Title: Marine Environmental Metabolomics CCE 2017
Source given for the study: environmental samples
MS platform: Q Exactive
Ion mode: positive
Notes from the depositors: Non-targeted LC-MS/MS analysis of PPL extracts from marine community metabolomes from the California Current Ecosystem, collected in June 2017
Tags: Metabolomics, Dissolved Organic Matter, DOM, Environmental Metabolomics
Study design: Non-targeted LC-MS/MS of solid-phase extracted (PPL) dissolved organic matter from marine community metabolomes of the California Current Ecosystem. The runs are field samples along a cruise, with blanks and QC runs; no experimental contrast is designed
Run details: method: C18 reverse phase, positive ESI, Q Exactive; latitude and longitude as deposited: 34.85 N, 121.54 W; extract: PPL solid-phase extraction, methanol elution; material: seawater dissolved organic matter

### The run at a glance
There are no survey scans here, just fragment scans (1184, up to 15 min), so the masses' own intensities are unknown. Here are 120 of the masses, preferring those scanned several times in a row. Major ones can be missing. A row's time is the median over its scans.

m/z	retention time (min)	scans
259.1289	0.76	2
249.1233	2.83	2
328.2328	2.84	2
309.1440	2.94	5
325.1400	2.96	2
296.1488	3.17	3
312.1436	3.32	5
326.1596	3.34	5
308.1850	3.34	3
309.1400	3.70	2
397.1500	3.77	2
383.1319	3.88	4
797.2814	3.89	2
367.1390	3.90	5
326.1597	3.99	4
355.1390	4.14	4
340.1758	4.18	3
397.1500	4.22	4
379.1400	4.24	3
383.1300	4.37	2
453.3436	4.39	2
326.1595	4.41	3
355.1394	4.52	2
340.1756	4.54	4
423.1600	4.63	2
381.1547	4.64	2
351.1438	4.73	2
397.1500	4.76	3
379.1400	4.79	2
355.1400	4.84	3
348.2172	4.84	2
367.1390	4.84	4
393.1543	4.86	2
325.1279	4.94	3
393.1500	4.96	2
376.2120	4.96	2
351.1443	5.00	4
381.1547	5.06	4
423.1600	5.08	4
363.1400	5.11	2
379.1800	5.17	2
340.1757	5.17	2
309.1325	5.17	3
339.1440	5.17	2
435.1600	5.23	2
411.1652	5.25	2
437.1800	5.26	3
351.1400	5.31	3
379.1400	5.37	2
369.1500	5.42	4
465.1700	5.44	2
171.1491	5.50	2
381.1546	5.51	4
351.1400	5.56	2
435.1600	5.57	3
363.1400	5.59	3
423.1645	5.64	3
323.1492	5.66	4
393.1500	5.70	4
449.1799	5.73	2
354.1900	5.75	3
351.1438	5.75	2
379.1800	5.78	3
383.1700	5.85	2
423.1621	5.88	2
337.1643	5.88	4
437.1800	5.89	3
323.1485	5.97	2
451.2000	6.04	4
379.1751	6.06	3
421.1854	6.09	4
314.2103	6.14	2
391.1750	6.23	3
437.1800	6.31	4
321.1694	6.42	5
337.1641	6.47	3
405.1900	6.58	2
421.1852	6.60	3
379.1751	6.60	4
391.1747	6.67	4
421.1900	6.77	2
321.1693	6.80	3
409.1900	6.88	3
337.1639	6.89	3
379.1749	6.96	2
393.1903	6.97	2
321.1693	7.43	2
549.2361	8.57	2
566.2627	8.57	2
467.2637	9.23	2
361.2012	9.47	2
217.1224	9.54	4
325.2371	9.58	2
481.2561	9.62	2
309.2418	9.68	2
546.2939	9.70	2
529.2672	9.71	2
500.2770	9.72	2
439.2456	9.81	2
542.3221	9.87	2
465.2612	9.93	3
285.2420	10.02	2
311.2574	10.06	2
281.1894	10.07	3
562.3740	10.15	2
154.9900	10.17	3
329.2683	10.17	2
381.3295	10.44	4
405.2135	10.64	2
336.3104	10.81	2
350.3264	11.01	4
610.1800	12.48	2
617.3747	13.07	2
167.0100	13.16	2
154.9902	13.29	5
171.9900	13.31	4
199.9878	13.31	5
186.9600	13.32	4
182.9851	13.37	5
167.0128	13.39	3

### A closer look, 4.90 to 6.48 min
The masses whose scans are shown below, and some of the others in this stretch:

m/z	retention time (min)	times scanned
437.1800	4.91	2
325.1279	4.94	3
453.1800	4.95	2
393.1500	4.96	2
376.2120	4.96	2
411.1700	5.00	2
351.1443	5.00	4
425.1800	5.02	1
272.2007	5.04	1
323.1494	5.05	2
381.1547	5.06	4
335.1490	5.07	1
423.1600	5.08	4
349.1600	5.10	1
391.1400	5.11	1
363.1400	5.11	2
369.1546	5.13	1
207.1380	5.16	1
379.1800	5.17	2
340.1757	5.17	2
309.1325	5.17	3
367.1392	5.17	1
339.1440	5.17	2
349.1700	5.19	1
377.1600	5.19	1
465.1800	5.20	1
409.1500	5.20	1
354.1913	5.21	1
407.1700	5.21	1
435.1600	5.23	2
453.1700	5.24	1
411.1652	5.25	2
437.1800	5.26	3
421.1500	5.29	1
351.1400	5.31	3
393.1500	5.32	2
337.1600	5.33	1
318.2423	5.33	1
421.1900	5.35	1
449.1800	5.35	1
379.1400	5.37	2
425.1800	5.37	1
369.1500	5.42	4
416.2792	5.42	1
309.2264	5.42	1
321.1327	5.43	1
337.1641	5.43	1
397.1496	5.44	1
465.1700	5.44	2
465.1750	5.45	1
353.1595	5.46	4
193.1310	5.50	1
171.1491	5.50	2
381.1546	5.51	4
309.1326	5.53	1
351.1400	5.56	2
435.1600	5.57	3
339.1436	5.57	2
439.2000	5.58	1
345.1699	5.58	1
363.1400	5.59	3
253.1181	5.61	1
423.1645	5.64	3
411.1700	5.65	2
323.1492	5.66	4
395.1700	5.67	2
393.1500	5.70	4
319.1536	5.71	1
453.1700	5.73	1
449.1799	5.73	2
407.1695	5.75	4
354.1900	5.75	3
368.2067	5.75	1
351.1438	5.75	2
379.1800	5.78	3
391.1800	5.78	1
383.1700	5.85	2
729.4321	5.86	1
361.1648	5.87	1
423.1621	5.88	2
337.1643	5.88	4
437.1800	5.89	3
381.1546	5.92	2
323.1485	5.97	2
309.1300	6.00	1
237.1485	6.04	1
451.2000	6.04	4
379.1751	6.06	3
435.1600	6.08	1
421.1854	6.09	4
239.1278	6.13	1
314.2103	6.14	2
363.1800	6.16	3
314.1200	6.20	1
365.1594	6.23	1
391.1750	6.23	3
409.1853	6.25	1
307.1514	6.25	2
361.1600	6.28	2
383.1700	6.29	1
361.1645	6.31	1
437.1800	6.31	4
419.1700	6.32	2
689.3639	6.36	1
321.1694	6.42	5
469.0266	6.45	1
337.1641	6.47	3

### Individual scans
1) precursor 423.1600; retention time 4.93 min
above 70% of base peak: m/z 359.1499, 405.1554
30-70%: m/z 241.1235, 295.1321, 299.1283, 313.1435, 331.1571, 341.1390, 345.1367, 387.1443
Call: Likely calcium adduct ion: CaC16H33NO7S+. A better scan would help confirm this.

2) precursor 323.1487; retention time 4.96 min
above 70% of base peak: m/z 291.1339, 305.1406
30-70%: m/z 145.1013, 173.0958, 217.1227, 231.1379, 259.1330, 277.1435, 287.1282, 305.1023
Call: Losses from the precursor: 2 H2O to 287.1282, CH2O2 to 277.1435, CH2O2 + H2O to 259.1330.

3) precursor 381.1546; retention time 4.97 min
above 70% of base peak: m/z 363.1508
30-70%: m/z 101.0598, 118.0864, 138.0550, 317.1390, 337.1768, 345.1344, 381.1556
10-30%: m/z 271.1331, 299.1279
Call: C19H25O8+; most likely C19H24O8 as [M+H]+. No structure assigned.
Peak assignments:
  101.0598 = C5H9O2+
  271.1331 = C17H19O3+
  299.1279 = C18H19O4+
  317.1390 = C18H21O5+ (CH2O2 + H2O lost)
  345.1344 = C19H21O6+ (2 H2O lost)
  381.1556 = precursor

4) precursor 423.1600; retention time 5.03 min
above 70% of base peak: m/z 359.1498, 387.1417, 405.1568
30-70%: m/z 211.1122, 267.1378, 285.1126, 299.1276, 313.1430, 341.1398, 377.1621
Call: Likely calcium adduct ion: CaC16H33NO7S+. A better scan would help confirm this.

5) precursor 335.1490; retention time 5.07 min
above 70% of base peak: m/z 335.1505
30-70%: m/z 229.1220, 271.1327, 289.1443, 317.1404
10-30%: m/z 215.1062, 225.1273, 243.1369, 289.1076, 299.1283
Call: C18H23O6+; most likely C18H22O6 as [M+H]+. No structure assigned.
Peak assignments:
  215.1062 = C14H15O2+
  225.1273 = C16H17O+
  229.1220 = C15H17O2+
  271.1327 = C17H19O3+ (CH2O2 + H2O lost)
  289.1076 = C16H17O5+ (C2H6O lost)
  289.1443 = C17H21O4+ (CH2O2 lost)
  299.1283 = C18H19O4+ (2 H2O lost)
  335.1505 = precursor

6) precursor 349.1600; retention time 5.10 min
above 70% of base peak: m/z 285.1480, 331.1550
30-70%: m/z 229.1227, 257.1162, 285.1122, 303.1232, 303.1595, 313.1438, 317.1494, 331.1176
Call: Unknown.

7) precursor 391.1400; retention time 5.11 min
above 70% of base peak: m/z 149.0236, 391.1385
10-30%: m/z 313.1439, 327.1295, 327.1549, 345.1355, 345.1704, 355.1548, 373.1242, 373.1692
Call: Best ion formula, uncertain: C20H23O8+. Another ion of the same compound would help confirm this.
Peak assignments:
  149.0236 = C8H5O3+
  313.1439 = C19H21O4+ (CH2O4 lost)
  391.1385 = precursor

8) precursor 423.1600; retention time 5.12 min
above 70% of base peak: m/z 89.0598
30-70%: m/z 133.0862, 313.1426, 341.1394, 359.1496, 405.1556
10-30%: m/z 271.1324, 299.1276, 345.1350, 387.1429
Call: Reads as metal adduct ion.

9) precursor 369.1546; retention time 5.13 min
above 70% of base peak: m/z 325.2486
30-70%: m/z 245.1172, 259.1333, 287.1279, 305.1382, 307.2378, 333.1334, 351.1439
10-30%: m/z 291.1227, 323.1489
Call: Best ion formula, uncertain: C18H25O8+.
Peak assignments:
  245.1172 = C15H17O3+
  259.1333 = C16H19O3+
  287.1279 = C17H19O4+
  291.1227 = C16H19O5+ (C2H6O3 lost)
  305.1382 = C17H21O5+ (CH2O2 + H2O lost)
  323.1489 = C17H23O6+ (CH2O2 lost)
  333.1334 = C18H21O6+ (2 H2O lost)
  351.1439 = C18H23O7+ (H2O lost)

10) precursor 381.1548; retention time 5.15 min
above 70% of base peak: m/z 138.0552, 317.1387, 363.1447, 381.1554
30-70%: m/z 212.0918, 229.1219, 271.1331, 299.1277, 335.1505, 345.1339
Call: Best ion formula, uncertain: C19H25O8+.
Peak assignments:
  229.1219 = C15H17O2+
  271.1331 = C17H19O3+
  299.1277 = C18H19O4+
  317.1387 = C18H21O5+ (CH2O2 + H2O lost)
  345.1339 = C19H21O6+ (2 H2O lost)
  363.1447 = C19H23O7+ (H2O lost)
  381.1554 = precursor

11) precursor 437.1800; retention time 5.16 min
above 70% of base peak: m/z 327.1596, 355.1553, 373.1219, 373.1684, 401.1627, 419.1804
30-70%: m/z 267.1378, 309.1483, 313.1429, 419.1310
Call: C22H29O9+; most likely C22H28O9 as [M+H]+. No structure assigned.
Peak assignments:
  267.1378 = C18H19O2+
  309.1483 = C20H21O3+
  313.1429 = C19H21O4+
  327.1596 = C20H23O4+
  355.1553 = C21H23O5+

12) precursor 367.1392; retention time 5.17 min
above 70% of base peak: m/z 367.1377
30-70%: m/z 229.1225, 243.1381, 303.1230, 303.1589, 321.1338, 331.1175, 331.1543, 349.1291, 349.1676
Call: C18H23O8+; most likely C18H22O8 as [M+H]+. No structure assigned.
Peak assignments:
  229.1225 = C15H17O2+
  243.1381 = C16H19O2+
  303.1230 = C17H19O5+ (CH2O2 + H2O lost)
  321.1338 = C17H21O6+ (CH2O2 lost)
  331.1175 = C18H19O6+ (2 H2O lost)
  349.1291 = C18H21O7+ (H2O lost)
  367.1377 = precursor

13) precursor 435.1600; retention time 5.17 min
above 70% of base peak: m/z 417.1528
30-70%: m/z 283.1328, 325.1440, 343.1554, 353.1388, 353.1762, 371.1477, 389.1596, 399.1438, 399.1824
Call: Reads as metal adduct ion.

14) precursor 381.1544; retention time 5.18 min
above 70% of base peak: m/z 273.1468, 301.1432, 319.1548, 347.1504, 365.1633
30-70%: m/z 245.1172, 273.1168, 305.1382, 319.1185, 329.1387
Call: C19H25O8+; most likely C19H24O8 as [M+H]+. No structure assigned.
Peak assignments:
  245.1172 = C15H17O3+
  301.1432 = C18H21O4+ (CH4O4 lost)
  305.1382 = C17H21O5+ (C2H4O3 lost)
  319.1185 = C17H19O6+ (C2H6O2 lost)
  319.1548 = C18H23O5+ (CH2O3 lost)

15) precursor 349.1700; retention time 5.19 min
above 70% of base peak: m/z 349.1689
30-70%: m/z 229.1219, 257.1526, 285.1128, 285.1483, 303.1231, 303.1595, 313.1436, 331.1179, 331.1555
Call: Unassigned.

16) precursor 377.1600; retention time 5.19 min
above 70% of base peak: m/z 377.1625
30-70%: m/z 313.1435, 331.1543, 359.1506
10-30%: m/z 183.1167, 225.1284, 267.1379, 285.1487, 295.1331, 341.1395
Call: Losses from the precursor: H2O to 359.1506, 2 H2O to 341.1395, CH2O2 to 331.1543, CH2O2 + H2O to 313.1435.

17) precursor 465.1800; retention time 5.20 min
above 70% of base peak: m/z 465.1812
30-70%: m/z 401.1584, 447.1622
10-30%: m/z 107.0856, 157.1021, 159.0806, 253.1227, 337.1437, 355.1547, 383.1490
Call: Best ion formula, uncertain: C21H29N4O6S+.
Peak assignments:
  107.0856 = C8H11+
  159.0806 = C11H11O+
  337.1437 = C13H25N2O6S+
  383.1490 = C20H21N3O5+•
  401.1584 = C20H23N3O6+•
  465.1812 = precursor
Chance of each structure for C21H28N4O6S [M+H]+:
  COC(=O)CCCC=CCC1C(O)CC(O)C1c1cn(-c2ccc(S(N)(=O)=O)cc2)nn1: 0.19
  not listed: 0.81

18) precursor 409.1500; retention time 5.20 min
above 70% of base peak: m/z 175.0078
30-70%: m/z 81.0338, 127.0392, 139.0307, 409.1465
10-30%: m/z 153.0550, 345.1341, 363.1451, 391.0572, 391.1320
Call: Losses from the precursor: CH2O2 to 363.1451, CH2O2 + H2O to 345.1341. By mass alone: 153.0550 C8H9O3+, 127.0392 C6H7O3+, 81.0338 C5H5O+.

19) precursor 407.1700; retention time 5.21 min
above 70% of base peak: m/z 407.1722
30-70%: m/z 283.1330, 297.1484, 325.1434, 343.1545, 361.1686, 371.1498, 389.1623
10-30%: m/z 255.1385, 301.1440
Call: C21H27O8+; most likely C21H26O8 as [M+H]+. No structure assigned.
Peak assignments:
  255.1385 = C17H19O2+
  283.1330 = C18H19O3+
  297.1484 = C19H21O3+
  301.1440 = C18H21O4+
  325.1434 = C20H21O4+
  343.1545 = C20H23O5+ (CH2O2 + H2O lost)
  371.1498 = C21H23O6+ (2 H2O lost)
  407.1722 = precursor

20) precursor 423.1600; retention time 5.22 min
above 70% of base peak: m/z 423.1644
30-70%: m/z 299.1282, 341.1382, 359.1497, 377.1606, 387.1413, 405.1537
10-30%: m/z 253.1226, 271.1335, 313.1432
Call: Likely calcium adduct ion: CaC16H33NO7S+. A better scan would help confirm this.

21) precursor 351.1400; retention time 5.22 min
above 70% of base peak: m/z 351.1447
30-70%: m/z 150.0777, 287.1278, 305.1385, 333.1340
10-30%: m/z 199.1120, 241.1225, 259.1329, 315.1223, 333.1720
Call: Likely calcium adduct ion: CaC18H28O2Cl+.

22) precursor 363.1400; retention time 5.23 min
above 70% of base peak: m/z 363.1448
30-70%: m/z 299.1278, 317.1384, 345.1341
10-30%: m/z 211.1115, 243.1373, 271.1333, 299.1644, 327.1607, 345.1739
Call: No confident match or formula.

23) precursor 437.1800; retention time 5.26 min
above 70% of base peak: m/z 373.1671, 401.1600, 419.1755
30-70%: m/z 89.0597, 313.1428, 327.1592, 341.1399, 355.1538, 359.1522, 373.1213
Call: C22H29O9+; most likely C22H28O9 as [M+H]+. No structure assigned.
Peak assignments:
  89.0597 = C4H9O2+
  313.1428 = C19H21O4+
  327.1592 = C20H23O4+
  341.1399 = C20H21O5+
  355.1538 = C21H23O5+
  401.1600 = C22H25O7+ (2 H2O lost)

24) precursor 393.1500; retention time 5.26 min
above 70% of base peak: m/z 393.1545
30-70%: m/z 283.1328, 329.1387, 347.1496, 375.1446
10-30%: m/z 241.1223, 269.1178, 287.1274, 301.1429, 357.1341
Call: Likely calcium adduct ion: CaC15H31NO6S+.

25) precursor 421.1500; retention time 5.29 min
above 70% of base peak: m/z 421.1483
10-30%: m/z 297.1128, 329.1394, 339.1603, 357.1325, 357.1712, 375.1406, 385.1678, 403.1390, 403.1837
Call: The ion is C21H25O9+.
Peak assignments:
  297.1128 = C18H17O4+
  329.1394 = C19H21O5+ (C2H4O4 lost)
  357.1325 = C20H21O6+ (CH2O2 + H2O lost)
  403.1390 = C21H23O8+ (H2O lost)
  421.1483 = precursor

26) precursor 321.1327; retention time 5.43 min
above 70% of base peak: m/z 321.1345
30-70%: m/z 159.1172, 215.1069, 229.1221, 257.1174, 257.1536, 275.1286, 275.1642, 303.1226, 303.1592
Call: C17H21O6+; most likely C17H20O6 as [M+H]+. No structure assigned.
Peak assignments:
  159.1172 = C12H15+
  215.1069 = C14H15O2+
  229.1221 = C15H17O2+ (C2H4O4 lost)
  257.1174 = C16H17O3+ (CH2O2 + H2O lost)
  275.1286 = C16H19O4+ (CH2O2 lost)
  303.1226 = C17H19O5+ (H2O lost)
  321.1345 = precursor

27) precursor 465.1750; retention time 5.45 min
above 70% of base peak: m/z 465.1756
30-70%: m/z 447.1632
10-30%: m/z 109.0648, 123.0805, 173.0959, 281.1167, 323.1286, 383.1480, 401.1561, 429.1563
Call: C23H29O10+; most likely C23H28O10 as [M+H]+. No structure assigned.
Peak assignments:
  109.0648 = C7H9O+
  123.0805 = C8H11O+
  173.0959 = C12H13O+
  281.1167 = C18H17O3+
  323.1286 = C20H19O4+
  383.1480 = C22H23O6+
  429.1563 = C23H25O8+ (2 H2O lost)
  465.1756 = precursor

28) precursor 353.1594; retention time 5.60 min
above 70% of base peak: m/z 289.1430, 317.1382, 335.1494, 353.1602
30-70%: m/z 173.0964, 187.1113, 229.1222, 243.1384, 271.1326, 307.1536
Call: C18H25O7+; most likely C18H24O7 as [M+H]+. No structure assigned.
Peak assignments:
  173.0964 = C12H13O+
  187.1113 = C13H15O+
  229.1222 = C15H17O2+
  243.1384 = C16H19O2+
  271.1326 = C17H19O3+
  289.1430 = C17H21O4+ (CH2O2 + H2O lost)
  307.1536 = C17H23O5+ (CH2O2 lost)
  317.1382 = C18H21O5+ (2 H2O lost)
  335.1494 = C18H23O6+ (H2O lost)
  353.1602 = precursor

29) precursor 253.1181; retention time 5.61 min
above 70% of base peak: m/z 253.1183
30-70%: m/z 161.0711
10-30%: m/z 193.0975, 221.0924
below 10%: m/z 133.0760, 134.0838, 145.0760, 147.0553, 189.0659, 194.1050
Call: C12H17N2O4+; most likely C12H16N2O4 as [M+H]+. No structure assigned.
Peak assignments:
  133.0760 = C8H9N2+
  147.0553 = C8H7N2O+
  161.0711 = C9H9N2O+ (C3H8O3 lost)
  189.0659 = C10H9N2O2+
  193.0975 = C10H13N2O2+ (C2H4O2 lost)
  194.1050 = C10H14N2O2+•
  221.0924 = C11H13N2O3+ (CH4O lost)
  253.1183 = precursor
Chance of each structure for C12H16N2O4 [M+H]+:
  methyl 3-[5-(3-methoxy-3-oxopropyl)pyrazin-2-yl]propanoate, COC(=O)CCc1cnc(CCC(=O)OC)cn1: 0.11
  not listed: 0.89

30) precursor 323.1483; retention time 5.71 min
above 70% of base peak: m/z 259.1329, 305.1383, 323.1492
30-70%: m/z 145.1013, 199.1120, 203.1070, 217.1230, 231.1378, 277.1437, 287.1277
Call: The ion is C17H23O6+.
Peak assignments:
  199.1120 = C14H15O+
  203.1070 = C13H15O2+
  217.1230 = C14H17O2+
  231.1378 = C15H19O2+ (C2H4O4 lost)
  259.1329 = C16H19O3+ (CH2O2 + H2O lost)
  277.1437 = C16H21O4+ (CH2O2 lost)
  287.1277 = C17H19O4+ (2 H2O lost)
  305.1383 = C17H21O5+ (H2O lost)
  323.1492 = precursor

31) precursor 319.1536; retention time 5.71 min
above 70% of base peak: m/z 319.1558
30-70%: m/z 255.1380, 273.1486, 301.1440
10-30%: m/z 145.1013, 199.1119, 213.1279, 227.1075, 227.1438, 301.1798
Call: The ion is C18H23O5+.
Peak assignments:
  199.1119 = C14H15O+
  213.1279 = C15H17O+
  227.1075 = C15H15O2+ (C3H8O3 lost)
  227.1438 = C16H19O+ (C2H4O4 lost)
  255.1380 = C17H19O2+ (CH2O2 + H2O lost)
  273.1486 = C17H21O3+ (CH2O2 lost)
  301.1440 = C18H21O4+ (H2O lost)
  319.1558 = precursor

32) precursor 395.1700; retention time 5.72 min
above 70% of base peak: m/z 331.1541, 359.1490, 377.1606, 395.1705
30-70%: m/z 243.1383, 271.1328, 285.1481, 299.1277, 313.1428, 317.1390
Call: C20H27O8+; most likely C20H26O8 as [M+H]+. No structure assigned.
Peak assignments:
  243.1383 = C16H19O2+
  271.1328 = C17H19O3+
  285.1481 = C18H21O3+
  299.1277 = C18H19O4+
  313.1428 = C19H21O4+
  317.1390 = C18H21O5+ (C2H6O3 lost)
  331.1541 = C19H23O5+ (CH2O2 + H2O lost)
  359.1490 = C20H23O6+ (2 H2O lost)
  377.1606 = C20H25O7+ (H2O lost)
  395.1705 = precursor

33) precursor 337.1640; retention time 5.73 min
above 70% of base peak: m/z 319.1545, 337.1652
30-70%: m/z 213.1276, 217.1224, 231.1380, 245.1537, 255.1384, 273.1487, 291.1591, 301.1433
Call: The ion is C18H25O6+.
Peak assignments:
  213.1276 = C15H17O+
  217.1224 = C14H17O2+
  231.1380 = C15H19O2+
  245.1537 = C16H21O2+ (C2H4O4 lost)
  255.1384 = C17H19O2+
  273.1487 = C17H21O3+ (CH2O2 + H2O lost)
  291.1591 = C17H23O4+ (CH2O2 lost)
  301.1433 = C18H21O4+ (2 H2O lost)
  319.1545 = C18H23O5+ (H2O lost)
  337.1652 = precursor

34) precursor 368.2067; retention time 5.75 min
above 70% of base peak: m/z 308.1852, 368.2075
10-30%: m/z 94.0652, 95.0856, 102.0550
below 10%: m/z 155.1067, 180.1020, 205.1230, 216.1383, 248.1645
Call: The ion is C19H30NO6+.
Peak assignments:
  94.0652 = C6H8N+
  95.0856 = C7H11+
  102.0550 = C4H8NO2+
  155.1067 = C9H15O2+
  180.1020 = C10H14NO2+
  205.1230 = C13H17O2+
  216.1383 = C14H18NO+
  248.1645 = C15H22NO2+
  308.1852 = C17H26NO4+ (C2H4O2 lost)
  368.2075 = precursor

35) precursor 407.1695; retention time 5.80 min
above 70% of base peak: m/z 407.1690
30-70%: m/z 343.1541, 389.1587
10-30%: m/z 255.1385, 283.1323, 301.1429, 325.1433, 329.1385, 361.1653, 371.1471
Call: C21H27O8+; most likely C21H26O8 as [M+H]+. No structure assigned.
Peak assignments:
  255.1385 = C17H19O2+
  283.1323 = C18H19O3+
  301.1429 = C18H21O4+
  325.1433 = C20H21O4+
  329.1385 = C19H21O5+ (C2H6O3 lost)
  343.1541 = C20H23O5+ (CH2O2 + H2O lost)
  361.1653 = C20H25O6+ (CH2O2 lost)
  389.1587 = C21H25O7+ (H2O lost)
  407.1690 = precursor

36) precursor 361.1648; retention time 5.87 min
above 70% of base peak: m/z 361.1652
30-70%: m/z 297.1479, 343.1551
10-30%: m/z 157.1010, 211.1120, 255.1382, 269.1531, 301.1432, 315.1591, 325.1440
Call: The ion is C20H25O6+.
Peak assignments:
  211.1120 = C15H15O+
  255.1382 = C17H19O2+
  269.1531 = C18H21O2+ (C2H4O4 lost)
  297.1479 = C19H21O3+ (CH2O2 + H2O lost)
  301.1432 = C18H21O4+ (C2H4O2 lost)
  315.1591 = C19H23O4+ (CH2O2 lost)
  325.1440 = C20H21O4+ (2 H2O lost)
  343.1551 = C20H23O5+ (H2O lost)
  361.1652 = precursor

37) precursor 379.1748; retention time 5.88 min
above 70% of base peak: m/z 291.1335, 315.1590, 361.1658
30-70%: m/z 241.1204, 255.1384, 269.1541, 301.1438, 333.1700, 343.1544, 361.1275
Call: C20H27O7+; most likely C20H26O7 as [M+H]+. No structure assigned.
Peak assignments:
  255.1384 = C17H19O2+
  269.1541 = C18H21O2+
  301.1438 = C18H21O4+ (C2H6O3 lost)
  315.1590 = C19H23O4+ (CH2O2 + H2O lost)
  333.1700 = C19H25O5+ (CH2O2 lost)
  343.1544 = C20H23O5+ (2 H2O lost)
  361.1658 = C20H25O6+ (H2O lost)

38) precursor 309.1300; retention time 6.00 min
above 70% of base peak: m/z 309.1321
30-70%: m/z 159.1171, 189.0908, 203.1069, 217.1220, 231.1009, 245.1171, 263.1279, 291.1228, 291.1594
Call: By mass alone: 159.1171 C12H15+.

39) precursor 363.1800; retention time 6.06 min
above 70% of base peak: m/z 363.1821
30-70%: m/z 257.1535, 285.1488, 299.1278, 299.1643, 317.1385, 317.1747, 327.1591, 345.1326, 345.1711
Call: C20H27O6+; most likely C20H26O6 as [M+H]+. No structure assigned.
Peak assignments:
  257.1535 = C17H21O2+
  285.1488 = C18H21O3+ (C2H6O3 lost)
  299.1278 = C18H19O4+
  299.1643 = C19H23O3+ (CH2O2 + H2O lost)
  317.1385 = C18H21O5+ (C2H6O lost)
  317.1747 = C19H25O4+ (CH2O2 lost)
  327.1591 = C20H23O4+ (2 H2O lost)
  345.1711 = C20H25O5+ (H2O lost)
  363.1821 = precursor

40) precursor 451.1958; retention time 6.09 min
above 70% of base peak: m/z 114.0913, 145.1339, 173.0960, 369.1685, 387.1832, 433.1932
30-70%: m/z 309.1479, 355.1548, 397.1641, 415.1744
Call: C23H31O9+; most likely C23H30O9 as [M+H]+. No structure assigned. A better scan would help confirm this.
Peak assignments:
  173.0960 = C12H13O+
  309.1479 = C20H21O3+
  355.1548 = C21H23O5+
  397.1641 = C23H25O6+ (3 H2O lost)
  415.1744 = C23H27O7+ (2 H2O lost)

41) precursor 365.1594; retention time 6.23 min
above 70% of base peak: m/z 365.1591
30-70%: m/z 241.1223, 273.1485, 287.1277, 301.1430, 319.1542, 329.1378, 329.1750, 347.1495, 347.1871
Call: C19H25O7+; most likely C19H24O7 as [M+H]+. No structure assigned.
Peak assignments:
  241.1223 = C16H17O2+
  273.1485 = C17H21O3+ (C2H4O4 lost)
  287.1277 = C17H19O4+ (C2H6O3 lost)
  301.1430 = C18H21O4+ (CH2O2 + H2O lost)
  319.1542 = C18H23O5+ (CH2O2 lost)
  329.1378 = C19H21O5+ (2 H2O lost)
  347.1495 = C19H23O6+ (H2O lost)
  365.1591 = precursor

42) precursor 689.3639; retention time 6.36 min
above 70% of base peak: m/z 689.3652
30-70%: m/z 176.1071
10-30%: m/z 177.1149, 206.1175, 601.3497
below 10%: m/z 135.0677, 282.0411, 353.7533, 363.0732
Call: Formula candidates: C36H53N2O11+, score 0.18.

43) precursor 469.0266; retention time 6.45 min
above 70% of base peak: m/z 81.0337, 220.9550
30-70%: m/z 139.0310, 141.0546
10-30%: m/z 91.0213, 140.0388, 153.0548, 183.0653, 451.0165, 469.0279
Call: Losses from the precursor: H2O to 451.0165. By mass alone: 153.0548 C8H9O3+, 141.0546 C7H9O3+, 81.0337 C5H5O+.

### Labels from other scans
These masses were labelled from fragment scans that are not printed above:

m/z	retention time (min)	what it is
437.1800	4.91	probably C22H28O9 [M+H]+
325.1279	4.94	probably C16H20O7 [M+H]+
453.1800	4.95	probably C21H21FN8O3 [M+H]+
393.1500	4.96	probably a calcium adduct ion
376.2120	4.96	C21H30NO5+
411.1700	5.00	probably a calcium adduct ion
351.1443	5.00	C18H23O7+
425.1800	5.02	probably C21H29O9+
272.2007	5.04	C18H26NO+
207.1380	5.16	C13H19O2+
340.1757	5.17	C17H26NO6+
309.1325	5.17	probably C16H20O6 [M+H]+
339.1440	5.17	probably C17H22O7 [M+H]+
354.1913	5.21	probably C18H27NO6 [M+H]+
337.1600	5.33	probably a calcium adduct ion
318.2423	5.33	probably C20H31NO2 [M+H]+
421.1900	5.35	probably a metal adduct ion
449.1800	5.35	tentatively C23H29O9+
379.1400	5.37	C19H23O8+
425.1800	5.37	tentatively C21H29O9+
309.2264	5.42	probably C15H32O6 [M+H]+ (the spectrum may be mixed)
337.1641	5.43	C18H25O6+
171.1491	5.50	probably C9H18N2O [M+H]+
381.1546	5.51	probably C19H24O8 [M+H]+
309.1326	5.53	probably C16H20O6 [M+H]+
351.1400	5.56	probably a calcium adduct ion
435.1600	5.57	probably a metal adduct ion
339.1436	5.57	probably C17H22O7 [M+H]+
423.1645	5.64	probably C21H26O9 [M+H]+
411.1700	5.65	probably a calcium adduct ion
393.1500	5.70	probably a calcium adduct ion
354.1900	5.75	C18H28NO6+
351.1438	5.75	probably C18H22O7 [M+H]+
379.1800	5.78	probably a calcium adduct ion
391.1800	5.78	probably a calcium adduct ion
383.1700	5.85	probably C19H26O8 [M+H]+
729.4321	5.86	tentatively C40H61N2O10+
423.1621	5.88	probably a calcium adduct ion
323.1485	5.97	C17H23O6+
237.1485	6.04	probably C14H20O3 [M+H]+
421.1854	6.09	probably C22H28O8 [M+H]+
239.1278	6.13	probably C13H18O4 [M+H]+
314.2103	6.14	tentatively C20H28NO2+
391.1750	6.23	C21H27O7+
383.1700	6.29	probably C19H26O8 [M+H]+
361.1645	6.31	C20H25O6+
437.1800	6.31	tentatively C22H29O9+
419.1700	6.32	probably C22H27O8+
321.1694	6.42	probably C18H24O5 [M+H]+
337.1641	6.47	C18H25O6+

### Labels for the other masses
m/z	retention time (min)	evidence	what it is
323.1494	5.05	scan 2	unassigned
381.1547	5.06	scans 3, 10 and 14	probably C19H24O8 [M+H]+
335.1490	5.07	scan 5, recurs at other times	probably C18H22O6 [M+H]+ (perhaps background, or a peak's tail)
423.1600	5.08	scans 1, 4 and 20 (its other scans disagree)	probably a calcium adduct ion
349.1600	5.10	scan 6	unassigned
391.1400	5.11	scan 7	tentatively C20H23O8+
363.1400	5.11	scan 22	unassigned
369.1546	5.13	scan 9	tentatively C18H25O8+
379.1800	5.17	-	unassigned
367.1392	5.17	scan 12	probably C18H22O8 [M+H]+
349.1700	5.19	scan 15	unassigned
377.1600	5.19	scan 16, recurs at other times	unassigned (perhaps background, or a peak's tail)
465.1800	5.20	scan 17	tentatively C21H29N4O6S+
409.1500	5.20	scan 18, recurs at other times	unassigned (perhaps background, or a peak's tail)
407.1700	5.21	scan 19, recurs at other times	probably C21H26O8 [M+H]+ (perhaps background, or a peak's tail)
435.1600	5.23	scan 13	probably a metal adduct ion
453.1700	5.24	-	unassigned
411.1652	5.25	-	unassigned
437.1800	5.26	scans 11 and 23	probably C22H28O9 [M+H]+
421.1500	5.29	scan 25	C21H25O9+
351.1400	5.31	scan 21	probably a calcium adduct ion
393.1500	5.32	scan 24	probably a calcium adduct ion
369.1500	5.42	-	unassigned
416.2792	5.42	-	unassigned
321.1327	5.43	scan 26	probably C17H20O6 [M+H]+
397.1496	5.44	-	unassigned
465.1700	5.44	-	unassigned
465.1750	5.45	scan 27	probably C23H28O10 [M+H]+
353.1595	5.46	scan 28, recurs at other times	probably C18H24O7 [M+H]+ (perhaps background, or a peak's tail)
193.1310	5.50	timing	probably [M+Na]+ of the molecule that gives 171.1491 (C9H18N2O)
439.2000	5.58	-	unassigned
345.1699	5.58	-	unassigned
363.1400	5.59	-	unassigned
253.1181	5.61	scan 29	probably C12H16N2O4 [M+H]+
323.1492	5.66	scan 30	C17H23O6+
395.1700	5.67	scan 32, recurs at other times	probably C20H26O8 [M+H]+ (perhaps background, or a peak's tail)
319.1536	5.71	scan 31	C18H23O5+
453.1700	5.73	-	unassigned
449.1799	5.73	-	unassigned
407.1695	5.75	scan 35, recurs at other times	probably C21H26O8 [M+H]+ (perhaps background, or a peak's tail)
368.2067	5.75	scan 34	C19H30NO6+
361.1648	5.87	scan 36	C20H25O6+
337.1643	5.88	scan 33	C18H25O6+
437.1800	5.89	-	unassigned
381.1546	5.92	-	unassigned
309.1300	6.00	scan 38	unassigned
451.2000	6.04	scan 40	probably C23H30O9 [M+H]+
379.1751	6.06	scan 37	probably C20H26O7 [M+H]+
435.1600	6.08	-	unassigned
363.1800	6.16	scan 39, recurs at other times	probably C20H26O6 [M+H]+ (perhaps background, or a peak's tail)
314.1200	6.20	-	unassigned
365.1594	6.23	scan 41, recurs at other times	probably C19H24O7 [M+H]+ (perhaps background, or a peak's tail)
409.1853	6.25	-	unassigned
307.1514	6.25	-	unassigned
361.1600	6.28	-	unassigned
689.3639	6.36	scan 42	unassigned
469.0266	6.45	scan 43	unassigned

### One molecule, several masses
- At 5.50 min, 2 masses probably come from one molecule, C9H18N2O: 171.1491 [M+H]+ and 193.1310 [M+Na]+.